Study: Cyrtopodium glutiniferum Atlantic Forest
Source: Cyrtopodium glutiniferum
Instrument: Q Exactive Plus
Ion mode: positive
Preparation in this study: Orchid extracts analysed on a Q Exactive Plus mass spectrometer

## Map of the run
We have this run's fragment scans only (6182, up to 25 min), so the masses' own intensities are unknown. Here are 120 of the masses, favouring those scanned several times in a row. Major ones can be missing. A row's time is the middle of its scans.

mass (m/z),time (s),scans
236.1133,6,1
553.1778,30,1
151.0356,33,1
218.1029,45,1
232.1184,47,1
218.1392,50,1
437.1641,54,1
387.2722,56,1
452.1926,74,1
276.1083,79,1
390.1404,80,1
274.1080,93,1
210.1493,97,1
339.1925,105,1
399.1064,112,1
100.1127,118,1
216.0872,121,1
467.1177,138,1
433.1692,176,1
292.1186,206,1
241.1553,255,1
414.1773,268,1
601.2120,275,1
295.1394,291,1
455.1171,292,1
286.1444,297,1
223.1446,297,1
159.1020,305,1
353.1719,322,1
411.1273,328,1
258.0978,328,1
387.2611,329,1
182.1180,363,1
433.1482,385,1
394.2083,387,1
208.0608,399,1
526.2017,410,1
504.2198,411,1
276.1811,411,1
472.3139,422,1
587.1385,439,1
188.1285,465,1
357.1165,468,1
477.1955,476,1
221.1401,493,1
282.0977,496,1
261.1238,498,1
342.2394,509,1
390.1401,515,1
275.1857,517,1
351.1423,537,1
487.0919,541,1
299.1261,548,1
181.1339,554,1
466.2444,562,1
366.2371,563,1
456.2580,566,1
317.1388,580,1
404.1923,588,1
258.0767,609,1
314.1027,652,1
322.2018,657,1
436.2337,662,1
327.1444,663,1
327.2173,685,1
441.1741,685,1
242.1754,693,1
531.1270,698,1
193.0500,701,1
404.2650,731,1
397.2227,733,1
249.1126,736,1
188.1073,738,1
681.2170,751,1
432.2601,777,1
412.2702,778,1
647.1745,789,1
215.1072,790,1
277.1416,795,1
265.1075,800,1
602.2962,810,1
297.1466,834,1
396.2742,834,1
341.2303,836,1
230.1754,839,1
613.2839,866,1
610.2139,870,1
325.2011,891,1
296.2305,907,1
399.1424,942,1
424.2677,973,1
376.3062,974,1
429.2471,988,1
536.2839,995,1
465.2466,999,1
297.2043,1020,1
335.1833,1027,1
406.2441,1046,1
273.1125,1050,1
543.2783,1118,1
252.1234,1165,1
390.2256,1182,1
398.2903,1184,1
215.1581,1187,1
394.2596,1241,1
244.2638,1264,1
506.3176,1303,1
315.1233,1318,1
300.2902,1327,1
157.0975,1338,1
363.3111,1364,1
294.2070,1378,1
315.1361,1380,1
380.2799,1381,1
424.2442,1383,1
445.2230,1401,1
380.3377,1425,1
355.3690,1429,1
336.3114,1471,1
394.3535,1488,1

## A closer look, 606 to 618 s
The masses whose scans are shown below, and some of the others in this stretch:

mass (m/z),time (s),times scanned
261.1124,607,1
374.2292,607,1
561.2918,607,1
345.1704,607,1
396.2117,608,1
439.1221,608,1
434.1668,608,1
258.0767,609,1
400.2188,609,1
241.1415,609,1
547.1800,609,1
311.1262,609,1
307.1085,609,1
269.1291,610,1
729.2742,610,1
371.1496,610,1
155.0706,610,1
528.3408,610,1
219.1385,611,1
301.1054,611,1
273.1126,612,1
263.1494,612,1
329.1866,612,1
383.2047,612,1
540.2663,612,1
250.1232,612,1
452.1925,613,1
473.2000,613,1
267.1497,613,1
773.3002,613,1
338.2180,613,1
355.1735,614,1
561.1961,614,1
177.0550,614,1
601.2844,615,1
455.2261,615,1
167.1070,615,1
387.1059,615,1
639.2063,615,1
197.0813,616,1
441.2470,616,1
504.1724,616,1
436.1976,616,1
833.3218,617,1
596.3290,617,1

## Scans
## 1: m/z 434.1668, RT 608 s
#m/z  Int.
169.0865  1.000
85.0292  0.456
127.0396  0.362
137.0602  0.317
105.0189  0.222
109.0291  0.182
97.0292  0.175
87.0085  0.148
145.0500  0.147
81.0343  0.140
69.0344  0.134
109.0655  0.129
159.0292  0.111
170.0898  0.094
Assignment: Likely formula C18H24O11 ([M+NH4]+, ion C18H28NO11+). (p = 1.00).
Fragment ions: 69.0344 = C4H5O+; 81.0343 = C5H5O+; 85.0292 = C4H5O2+; 87.0085 = C3H3O3+; 97.0292 = C5H5O2+; 105.0189 = C3H5O4+; 109.0291 = C6H5O2+; 109.0655 = C7H9O+; 127.0396 = C6H7O3+; 137.0602 = C8H9O2+; 145.0500 = C6H9O4+; 159.0292 = C6H7O5+; 169.0865 = C9H13O3+

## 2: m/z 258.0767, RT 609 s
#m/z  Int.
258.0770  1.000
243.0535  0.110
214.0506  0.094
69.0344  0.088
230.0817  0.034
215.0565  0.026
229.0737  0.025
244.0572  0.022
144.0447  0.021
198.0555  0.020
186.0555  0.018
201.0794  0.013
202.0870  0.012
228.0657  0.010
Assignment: Likely formula C14H11NO4 ([M+H]+, ion C14H12NO4+). (p = 0.90).
Fragment ions: 69.0344 = C4H5O+; 144.0447 = C9H6NO+; 186.0555 = C11H8NO2+ (loss of C3H4O2); 198.0555 = C12H8NO2+ (loss of C2H4O2); 201.0794 = C12H11NO2+•; 202.0870 = C12H12NO2+ (loss of C2O2); 214.0506 = C12H8NO3+ (loss of C2H4O); 229.0737 = C13H11NO3+•; 230.0817 = C13H12NO3+ (loss of CO); 243.0535 = C13H9NO4+•; 258.0770 = C14H12NO4+ precursor
Structure candidates for C14H11NO4 [M+H]+, most likely first: 2,3-dimethoxy-9H-carbazole-1,4-dione, COC1=C(OC)C(=O)c2c([nH]c3ccccc23)C1=O (23%); 4-Demethoxymichigazone, COc1cc2nc3cc(CO)ccc3oc-2cc1=O (10%); 7-hydroxy-3-methoxy-6-methyl-9H-carbazole-1,4-dione, COC1=CC(=O)c2[nH]c3cc(O)c(C)cc3c2C1=O (3%); none of these (64%)

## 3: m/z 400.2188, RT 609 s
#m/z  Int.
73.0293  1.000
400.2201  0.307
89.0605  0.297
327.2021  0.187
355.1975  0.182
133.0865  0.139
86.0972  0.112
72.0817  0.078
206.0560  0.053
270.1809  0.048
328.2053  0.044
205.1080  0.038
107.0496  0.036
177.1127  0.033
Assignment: Best ion formula, uncertain: C16H34NO10+. (p = 0.65).
Fragment ions: 73.0293 = C3H5O2+; 89.0605 = C4H9O2+; 133.0865 = C6H13O3+; 327.2021 = C14H31O8+ (loss of C2H3NO2); 355.1975 = C15H31O9+ (loss of CH3NO); 400.2201 = C16H34NO10+ precursor
Structure candidates for C16H30O10 [M+NH4]+, most likely first: O=C(O)CCOCCOCCOCCOCCOCCOCCC(=O)O (38%); O=COCCOCCOCCOCCOCCOCCOCCOC=O (in silico) (3%); none of these (59%)

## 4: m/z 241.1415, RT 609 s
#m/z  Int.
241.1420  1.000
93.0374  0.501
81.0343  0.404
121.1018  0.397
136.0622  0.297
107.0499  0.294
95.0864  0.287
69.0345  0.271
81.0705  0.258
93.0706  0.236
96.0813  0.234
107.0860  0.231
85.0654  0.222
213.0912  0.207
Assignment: Best ion formula, uncertain: C11H22NaO4+. (p = 0.61).
Fragment ions: 69.0345 = C4H5O+; 81.0343 = C5H5O+; 81.0705 = C6H9+; 85.0654 = C5H9O+; 93.0706 = C7H9+; 95.0864 = C7H11+; 107.0499 = C7H7O+; 107.0860 = C8H11+; 121.1018 = C9H13+; 241.1420 = C11H22NaO4+ precursor

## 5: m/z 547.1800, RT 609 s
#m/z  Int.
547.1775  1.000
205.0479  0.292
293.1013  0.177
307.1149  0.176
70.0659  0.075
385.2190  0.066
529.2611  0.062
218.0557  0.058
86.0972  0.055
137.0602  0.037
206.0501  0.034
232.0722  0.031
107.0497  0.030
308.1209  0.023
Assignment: Low-mass fragments fit 107.0497 C7H7O+, 86.0972 C5H12N+, 70.0659 C4H8N+. No confident formula. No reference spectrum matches.

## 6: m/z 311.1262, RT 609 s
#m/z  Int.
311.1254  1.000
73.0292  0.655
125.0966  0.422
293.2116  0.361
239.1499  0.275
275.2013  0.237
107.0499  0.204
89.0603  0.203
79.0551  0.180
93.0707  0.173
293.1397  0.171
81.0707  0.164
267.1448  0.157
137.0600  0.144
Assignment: Low-mass fragments fit 125.0966 C8H13O+, 107.0499 C7H7O+, 93.0707 C7H9+, 89.0603 C4H9O2+, 81.0707 C6H9+, 79.0551 C6H7+, 73.0292 C3H5O2+. No confident formula. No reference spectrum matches.

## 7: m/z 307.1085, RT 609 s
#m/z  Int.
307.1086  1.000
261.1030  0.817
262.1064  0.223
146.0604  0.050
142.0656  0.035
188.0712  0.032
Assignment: Likely formula C18H14N2O3 ([M+H]+, ion C18H15N2O3+). (p = 0.93).
Fragment ions: 142.0656 = C10H8N+; 146.0604 = C9H8NO+; 261.1030 = C17H13N2O+ (loss of CH2O2); 307.1086 = C18H15N2O3+ precursor

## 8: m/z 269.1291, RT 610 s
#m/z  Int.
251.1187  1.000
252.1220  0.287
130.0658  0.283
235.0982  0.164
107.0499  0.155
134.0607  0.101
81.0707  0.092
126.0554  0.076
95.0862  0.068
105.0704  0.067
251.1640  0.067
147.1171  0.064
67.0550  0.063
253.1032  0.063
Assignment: Best ion formula, uncertain: C16H17N2O2+. (p = 0.86).
Fragment ions: 67.0550 = C5H7+; 81.0707 = C6H9+; 95.0862 = C7H11+; 105.0704 = C8H9+; 107.0499 = C7H7O+; 126.0554 = C6H8NO2+; 130.0658 = C9H8N+; 134.0607 = C8H8NO+; 251.1187 = C16H15N2O+ (loss of H2O)

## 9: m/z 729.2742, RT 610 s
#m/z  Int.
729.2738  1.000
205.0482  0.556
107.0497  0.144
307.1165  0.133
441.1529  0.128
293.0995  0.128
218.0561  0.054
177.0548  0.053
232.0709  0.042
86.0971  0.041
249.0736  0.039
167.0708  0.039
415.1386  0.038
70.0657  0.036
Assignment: Low-mass fragments fit 107.0497 C7H7O+, 86.0971 C5H12N+, 70.0657 C4H8N+. No confident formula. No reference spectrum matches.

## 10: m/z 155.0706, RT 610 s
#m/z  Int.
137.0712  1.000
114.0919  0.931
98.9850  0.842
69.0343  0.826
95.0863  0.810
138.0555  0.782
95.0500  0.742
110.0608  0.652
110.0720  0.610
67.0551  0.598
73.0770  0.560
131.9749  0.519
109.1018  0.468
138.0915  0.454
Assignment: Precursor loses C2H4O2 to 95.0500. Low-mass fragments fit 110.0720 C5H8N3+, 110.0608 C6H8NO+, 95.0863 C7H11+, 95.0500 C6H7O+, 69.0343 C4H5O+, 67.0551 C5H7+. No confident formula. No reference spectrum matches.

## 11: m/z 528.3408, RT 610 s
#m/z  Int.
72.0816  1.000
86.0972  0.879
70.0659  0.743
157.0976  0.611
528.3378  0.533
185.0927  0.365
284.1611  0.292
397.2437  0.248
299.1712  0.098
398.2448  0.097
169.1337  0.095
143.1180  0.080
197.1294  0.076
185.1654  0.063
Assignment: Low-mass fragments fit 157.0976 C7H13N2O2+, 86.0972 C5H12N+, 72.0816 C4H10N+, 70.0659 C4H8N+. No confident formula. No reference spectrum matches.

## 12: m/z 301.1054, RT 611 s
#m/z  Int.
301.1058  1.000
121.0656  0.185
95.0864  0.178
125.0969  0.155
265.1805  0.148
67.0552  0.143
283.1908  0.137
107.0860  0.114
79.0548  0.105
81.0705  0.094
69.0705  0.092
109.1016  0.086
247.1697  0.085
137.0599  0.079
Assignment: A weak lead: MG 9:1;O2, C12H22O6, [M+K]+. Another ion of the same compound would help confirm this. (p = 0.67).
Fragment ions: 67.0552 = C5H7+; 69.0705 = C5H9+; 79.0548 = C6H7+; 81.0705 = C6H9+; 95.0864 = C7H11+; 107.0860 = C8H11+; 109.1016 = C8H13+; 121.0656 = C8H9O+; 125.0969 = C8H13O+; 137.0599 = C8H9O2+; 301.1058 = C12H22KO6+ precursor

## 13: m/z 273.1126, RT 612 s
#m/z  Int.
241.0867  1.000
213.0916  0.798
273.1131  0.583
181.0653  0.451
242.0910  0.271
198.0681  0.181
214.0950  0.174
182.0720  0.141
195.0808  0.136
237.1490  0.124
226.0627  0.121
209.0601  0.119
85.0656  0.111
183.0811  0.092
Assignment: Likely formula C16H16O4 ([M+H]+, ion C16H17O4+). (p = 0.87).
Fragment ions: 85.0656 = C5H9O+; 181.0653 = C13H9O+ (loss of C3H8O3); 183.0811 = C13H11O+ (loss of C3H6O3); 195.0808 = C14H11O+ (loss of C2H6O3); 198.0681 = C13H10O2+•; 209.0601 = C14H9O2+; 213.0916 = C14H13O2+ (loss of C2H4O2); 241.0867 = C15H13O3+ (loss of CH4O); 273.1131 = C16H17O4+ precursor

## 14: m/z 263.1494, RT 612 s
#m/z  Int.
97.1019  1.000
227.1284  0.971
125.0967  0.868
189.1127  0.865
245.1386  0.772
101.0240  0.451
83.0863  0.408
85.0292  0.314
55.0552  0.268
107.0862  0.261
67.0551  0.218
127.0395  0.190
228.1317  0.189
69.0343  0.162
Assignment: Appears at about the same time as scan 12, and the two masses fit one molecule, C12H22O6, as [M+K]+ there and [M+H]+ here. [M+H]+ of C12H22O6. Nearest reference: MG 9:1;O2; the fit is partial. Only the carbons, unsaturation and extra oxygens of the chain are known. (monoacylglycerol).
Fragment ions: 55.0552 = C4H7+; 67.0551 = C5H7+; 69.0343 = C4H5O+; 83.0863 = C6H11+; 97.1019 = C7H13+; 107.0862 = C8H11+; 125.0967 = C8H13O+; 189.1127 = C9H17O4+ (loss of C3H6O2); 227.1284 = C12H19O4+ (loss of 2 H2O)

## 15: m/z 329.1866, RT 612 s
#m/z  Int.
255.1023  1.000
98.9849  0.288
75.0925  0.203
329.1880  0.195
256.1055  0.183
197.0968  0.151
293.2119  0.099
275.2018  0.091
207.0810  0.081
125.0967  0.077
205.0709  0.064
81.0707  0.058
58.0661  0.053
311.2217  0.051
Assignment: Likely formula C19H24N2O3 ([M+H]+, ion C19H25N2O3+). (p = 0.77).
Fragment ions: 58.0661 = C3H8N+; 75.0925 = C3H11N2+; 81.0707 = C6H9+; 125.0967 = C8H13O+; 197.0968 = C14H13O+; 255.1023 = C16H15O3+ (loss of C3H10N2); 329.1880 = C19H25N2O3+ precursor

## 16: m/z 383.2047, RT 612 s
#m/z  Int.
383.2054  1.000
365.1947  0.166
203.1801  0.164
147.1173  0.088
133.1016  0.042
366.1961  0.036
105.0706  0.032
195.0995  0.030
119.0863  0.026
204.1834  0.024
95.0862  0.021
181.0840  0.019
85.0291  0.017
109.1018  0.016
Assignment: Likely formula C18H32O7 ([M+Na]+, ion C18H32NaO7+). (p = 0.98).
Fragment ions: 85.0291 = C4H5O2+; 95.0862 = C7H11+; 105.0706 = C8H9+; 109.1018 = C8H13+; 119.0863 = C9H11+; 133.1016 = C10H13+; 147.1173 = C11H15+; 181.0840 = C8H14NaO3+; 195.0995 = C9H16NaO3+; 203.1801 = C15H23+; 365.1947 = C18H30NaO6+ (loss of H2O); 383.2054 = C18H32NaO7+ precursor

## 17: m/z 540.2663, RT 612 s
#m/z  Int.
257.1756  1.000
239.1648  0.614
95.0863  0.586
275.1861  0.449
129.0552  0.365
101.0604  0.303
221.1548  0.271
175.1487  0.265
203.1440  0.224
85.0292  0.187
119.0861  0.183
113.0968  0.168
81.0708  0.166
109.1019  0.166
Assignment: Best ion formula, uncertain: C23H42NO13+. (p = 0.59).
Fragment ions: 81.0708 = C6H9+; 85.0292 = C4H5O2+; 95.0863 = C7H11+; 101.0604 = C5H9O2+; 109.1019 = C8H13+; 113.0968 = C7H13O+; 119.0861 = C9H11+; 129.0552 = C6H9O3+; 175.1487 = C13H19+; 203.1440 = C14H19O+; 221.1548 = C14H21O2+; 239.1648 = C14H23O3+; 257.1756 = C14H25O4+; 275.1861 = C14H27O5+

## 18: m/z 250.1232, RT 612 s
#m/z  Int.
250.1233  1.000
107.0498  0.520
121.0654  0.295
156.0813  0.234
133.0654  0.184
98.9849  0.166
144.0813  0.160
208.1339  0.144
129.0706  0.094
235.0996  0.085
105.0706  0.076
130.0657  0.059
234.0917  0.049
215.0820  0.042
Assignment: Likely formula C17H15NO ([M+H]+, ion C17H16NO+). (p = 0.82).
Fragment ions: 105.0706 = C8H9+; 107.0498 = C7H7O+; 121.0654 = C8H9O+; 129.0706 = C10H9+; 130.0657 = C9H8N+; 133.0654 = C9H9O+; 144.0813 = C10H10N+; 156.0813 = C11H10N+ (loss of C6H6O); 234.0917 = C16H12NO+ (loss of CH4); 235.0996 = C16H13NO+•; 250.1233 = C17H16NO+ precursor

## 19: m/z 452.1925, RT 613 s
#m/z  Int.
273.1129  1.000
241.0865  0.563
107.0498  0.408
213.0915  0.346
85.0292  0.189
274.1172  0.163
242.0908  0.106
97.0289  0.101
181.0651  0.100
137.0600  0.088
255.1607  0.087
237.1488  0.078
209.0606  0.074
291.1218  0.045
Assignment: Likely formula C22H26O9 ([M+NH4]+, ion C22H30NO9+). (p = 0.94).
Fragment ions: 85.0292 = C4H5O2+; 97.0289 = C5H5O2+; 107.0498 = C7H7O+; 137.0600 = C8H9O2+; 181.0651 = C13H9O+; 209.0606 = C14H9O2+; 213.0915 = C14H13O2+; 241.0865 = C15H13O3+; 255.1607 = C14H23O4+; 273.1129 = C16H17O4+

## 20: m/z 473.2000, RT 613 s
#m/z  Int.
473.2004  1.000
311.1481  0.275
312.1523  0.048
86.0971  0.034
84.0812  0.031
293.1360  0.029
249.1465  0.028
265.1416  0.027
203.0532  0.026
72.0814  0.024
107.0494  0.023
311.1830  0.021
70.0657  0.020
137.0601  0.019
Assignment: Precursor loses C6H10O5 to 311.1481. Low-mass fragments fit 107.0494 C7H7O+, 86.0971 C5H12N+, 84.0812 C5H10N+, 72.0814 C4H10N+, 70.0657 C4H8N+. No confident formula. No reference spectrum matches.

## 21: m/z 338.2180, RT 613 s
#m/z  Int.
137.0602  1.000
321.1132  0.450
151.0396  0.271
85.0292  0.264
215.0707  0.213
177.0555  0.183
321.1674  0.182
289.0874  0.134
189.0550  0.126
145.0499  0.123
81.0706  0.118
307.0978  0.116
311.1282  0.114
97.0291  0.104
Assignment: Best ion formula, uncertain: C15H32NO7+. A better scan would help confirm this. (p = 0.72).
Fragment ions: 81.0706 = C6H9+; 85.0292 = C4H5O2+; 97.0291 = C5H5O2+; 137.0602 = C8H9O2+; 145.0499 = C6H9O4+; 151.0396 = C8H7O3+; 177.0555 = C10H9O3+

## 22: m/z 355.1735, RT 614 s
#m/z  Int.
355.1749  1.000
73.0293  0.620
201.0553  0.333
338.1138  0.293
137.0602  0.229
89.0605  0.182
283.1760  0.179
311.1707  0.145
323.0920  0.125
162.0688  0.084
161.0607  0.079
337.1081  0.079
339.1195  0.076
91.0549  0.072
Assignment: Likely formula C16H28O7 ([M+Na]+, ion C16H28NaO7+). (p = 0.79).
Fragment ions: 73.0293 = C3H5O2+; 89.0605 = C4H9O2+; 91.0549 = C7H7+; 137.0602 = C8H9O2+; 161.0607 = C10H9O2+; 162.0688 = C10H10O2+•; 283.1760 = C12H27O7+ (loss of C4HNa); 355.1749 = C16H28NaO7+ precursor

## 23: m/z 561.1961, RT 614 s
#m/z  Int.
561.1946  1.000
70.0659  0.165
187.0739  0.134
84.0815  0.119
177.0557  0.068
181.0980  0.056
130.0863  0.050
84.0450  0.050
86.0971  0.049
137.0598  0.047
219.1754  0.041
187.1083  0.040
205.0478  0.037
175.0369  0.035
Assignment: Low-mass fragments fit 86.0971 C5H12N+, 84.0815 C5H10N+, 84.0450 C4H6NO+, 70.0659 C4H8N+. No confident formula. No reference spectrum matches.

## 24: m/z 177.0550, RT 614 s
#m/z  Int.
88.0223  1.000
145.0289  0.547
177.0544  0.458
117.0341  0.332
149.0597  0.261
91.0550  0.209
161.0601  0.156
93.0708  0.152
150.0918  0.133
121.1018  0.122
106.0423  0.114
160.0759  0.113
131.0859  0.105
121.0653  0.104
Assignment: Likely formula C10H8O3 ([M+H]+, ion C10H9O3+). (p = 0.77).
Fragment ions: 91.0550 = C7H7+ (loss of C3H2O3); 93.0708 = C7H9+ (loss of C3O3); 106.0423 = C7H6O+•; 117.0341 = C8H5O+ (loss of C2H4O2); 121.0653 = C8H9O+ (loss of C2O2); 145.0289 = C9H5O2+ (loss of CH4O); 149.0597 = C9H9O2+ (loss of CO); 177.0544 = C10H9O3+ precursor

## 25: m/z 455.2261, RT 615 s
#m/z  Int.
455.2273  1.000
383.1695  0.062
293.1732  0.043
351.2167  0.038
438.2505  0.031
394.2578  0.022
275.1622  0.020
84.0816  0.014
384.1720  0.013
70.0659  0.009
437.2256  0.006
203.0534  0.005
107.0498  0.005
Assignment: Precursor loses C6H10O5 to 293.1732. Low-mass fragments fit 107.0498 C7H7O+, 84.0816 C5H10N+, 70.0659 C4H8N+. No confident formula. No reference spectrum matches.

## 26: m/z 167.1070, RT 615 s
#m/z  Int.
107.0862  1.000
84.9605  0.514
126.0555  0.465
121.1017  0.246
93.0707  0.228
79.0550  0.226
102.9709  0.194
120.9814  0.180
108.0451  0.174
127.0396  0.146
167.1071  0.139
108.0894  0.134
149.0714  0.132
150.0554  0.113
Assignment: Likely formula C10H14O2 ([M+H]+, ion C10H15O2+).

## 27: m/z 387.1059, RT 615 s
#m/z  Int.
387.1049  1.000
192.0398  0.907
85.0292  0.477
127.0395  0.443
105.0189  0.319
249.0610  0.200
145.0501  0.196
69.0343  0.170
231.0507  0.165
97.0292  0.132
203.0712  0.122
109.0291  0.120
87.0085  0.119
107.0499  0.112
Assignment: Best ion formula, uncertain: C18H20NaO8+. (p = 0.65).
Fragment ions: 69.0343 = C4H5O+; 85.0292 = C4H5O2+; 87.0085 = C3H3O3+; 97.0292 = C5H5O2+; 105.0189 = C3H5O4+; 107.0499 = C7H7O+; 109.0291 = C6H5O2+; 127.0395 = C6H7O3+; 145.0501 = C6H9O4+; 192.0398 = C8H9NaO4+•; 203.0712 = C12H11O3+; 231.0507 = C9H11O7+; 249.0610 = C9H13O8+; 387.1049 = C18H20NaO8+ precursor

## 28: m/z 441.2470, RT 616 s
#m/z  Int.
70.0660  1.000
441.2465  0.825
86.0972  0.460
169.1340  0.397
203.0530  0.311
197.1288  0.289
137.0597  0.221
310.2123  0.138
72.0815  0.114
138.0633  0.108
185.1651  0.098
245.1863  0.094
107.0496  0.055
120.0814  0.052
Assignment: Low-mass fragments fit 169.1340 C9H17N2O+, 120.0814 C8H10N+, 107.0496 C7H7O+, 86.0972 C5H12N+, 72.0815 C4H10N+, 70.0660 C4H8N+. No confident formula. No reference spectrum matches.

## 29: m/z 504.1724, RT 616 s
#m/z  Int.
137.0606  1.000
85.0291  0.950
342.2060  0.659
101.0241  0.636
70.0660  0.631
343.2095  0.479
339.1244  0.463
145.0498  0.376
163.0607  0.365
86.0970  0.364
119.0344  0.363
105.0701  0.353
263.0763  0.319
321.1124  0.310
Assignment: Best ion formula, uncertain: C21H30NO13+. (p = 0.77).
Fragment ions: 85.0291 = C4H5O2+; 101.0241 = C4H5O3+; 105.0701 = C8H9+; 119.0344 = C4H7O4+; 137.0606 = C8H9O2+; 145.0498 = C6H9O4+; 163.0607 = C6H11O5+; 339.1244 = C20H19O5+; 342.2060 = C18H30O6+•

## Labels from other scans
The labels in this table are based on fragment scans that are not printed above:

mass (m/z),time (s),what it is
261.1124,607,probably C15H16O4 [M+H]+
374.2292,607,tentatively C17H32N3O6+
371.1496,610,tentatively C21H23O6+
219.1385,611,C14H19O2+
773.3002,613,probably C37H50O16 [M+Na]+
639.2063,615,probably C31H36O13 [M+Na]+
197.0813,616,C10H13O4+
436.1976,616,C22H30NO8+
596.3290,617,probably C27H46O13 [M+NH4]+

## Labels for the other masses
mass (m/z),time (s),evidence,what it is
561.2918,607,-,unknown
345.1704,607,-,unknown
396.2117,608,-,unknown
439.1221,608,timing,probably [M+Na]+ of the molecule that gives 434.1668 (C18H24O11)
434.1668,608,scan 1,probably C18H24O11 [M+NH4]+
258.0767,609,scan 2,probably C14H11NO4 [M+H]+
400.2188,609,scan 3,tentatively C16H34NO10+
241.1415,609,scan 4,tentatively C11H22NaO4+
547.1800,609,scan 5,unknown
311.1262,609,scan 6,unknown
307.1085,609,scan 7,probably C18H14N2O3 [M+H]+
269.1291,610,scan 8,tentatively C16H17N2O2+
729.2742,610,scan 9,unknown
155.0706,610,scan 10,unknown
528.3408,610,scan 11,unknown
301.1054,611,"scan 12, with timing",probably [M+K]+ of the molecule that gives 263.1494 (tentatively MG 9:1;O2 or an isomer)
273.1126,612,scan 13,probably C16H16O4 [M+H]+
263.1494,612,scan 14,"tentatively MG 9:1;O2 or an isomer, C12H22O6 [M+H]+"
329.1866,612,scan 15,probably C19H24N2O3 [M+H]+
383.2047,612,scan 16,probably C18H32O7 [M+Na]+
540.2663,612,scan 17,tentatively C23H42NO13+
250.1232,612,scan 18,probably C17H15NO [M+H]+
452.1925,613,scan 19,probably C22H26O9 [M+NH4]+
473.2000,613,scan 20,unknown
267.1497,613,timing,probably [M+NH4]+ of the molecule that gives 250.1232 (C17H15NO)
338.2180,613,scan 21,tentatively C15H32NO7+
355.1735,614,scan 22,probably C16H28O7 [M+Na]+
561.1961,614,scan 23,unknown
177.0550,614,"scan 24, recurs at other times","probably C10H8O3 [M+H]+ (perhaps background, or a peak's tail)"
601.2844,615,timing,probably [M+Na]+ of the molecule that gives 596.3290 (C27H46O13)
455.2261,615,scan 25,unknown
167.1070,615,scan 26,probably C10H14O2 [M+H]+
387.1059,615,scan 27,tentatively C18H20NaO8+
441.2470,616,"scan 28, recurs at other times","unknown (perhaps background, or a peak's tail)"
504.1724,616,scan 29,tentatively C21H30NO13+
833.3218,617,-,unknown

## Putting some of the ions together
- At 608 s, 2 masses probably come from one molecule, C18H24O11: 434.1668 [M+NH4]+ and 439.1221 [M+Na]+.
- At 612 s, 2 masses probably come from one molecule, tentatively MG 9:1;O2 or an isomer (C12H22O6): 263.1494 [M+H]+ and 301.1054 [M+K]+.
- At 612 s, 2 masses probably come from one molecule, C17H15NO: 250.1232 [M+H]+ and 267.1497 [M+NH4]+.
- At 617 s, 2 masses probably come from one molecule, C27H46O13: 596.3290 [M+NH4]+ and 601.2844 [M+Na]+.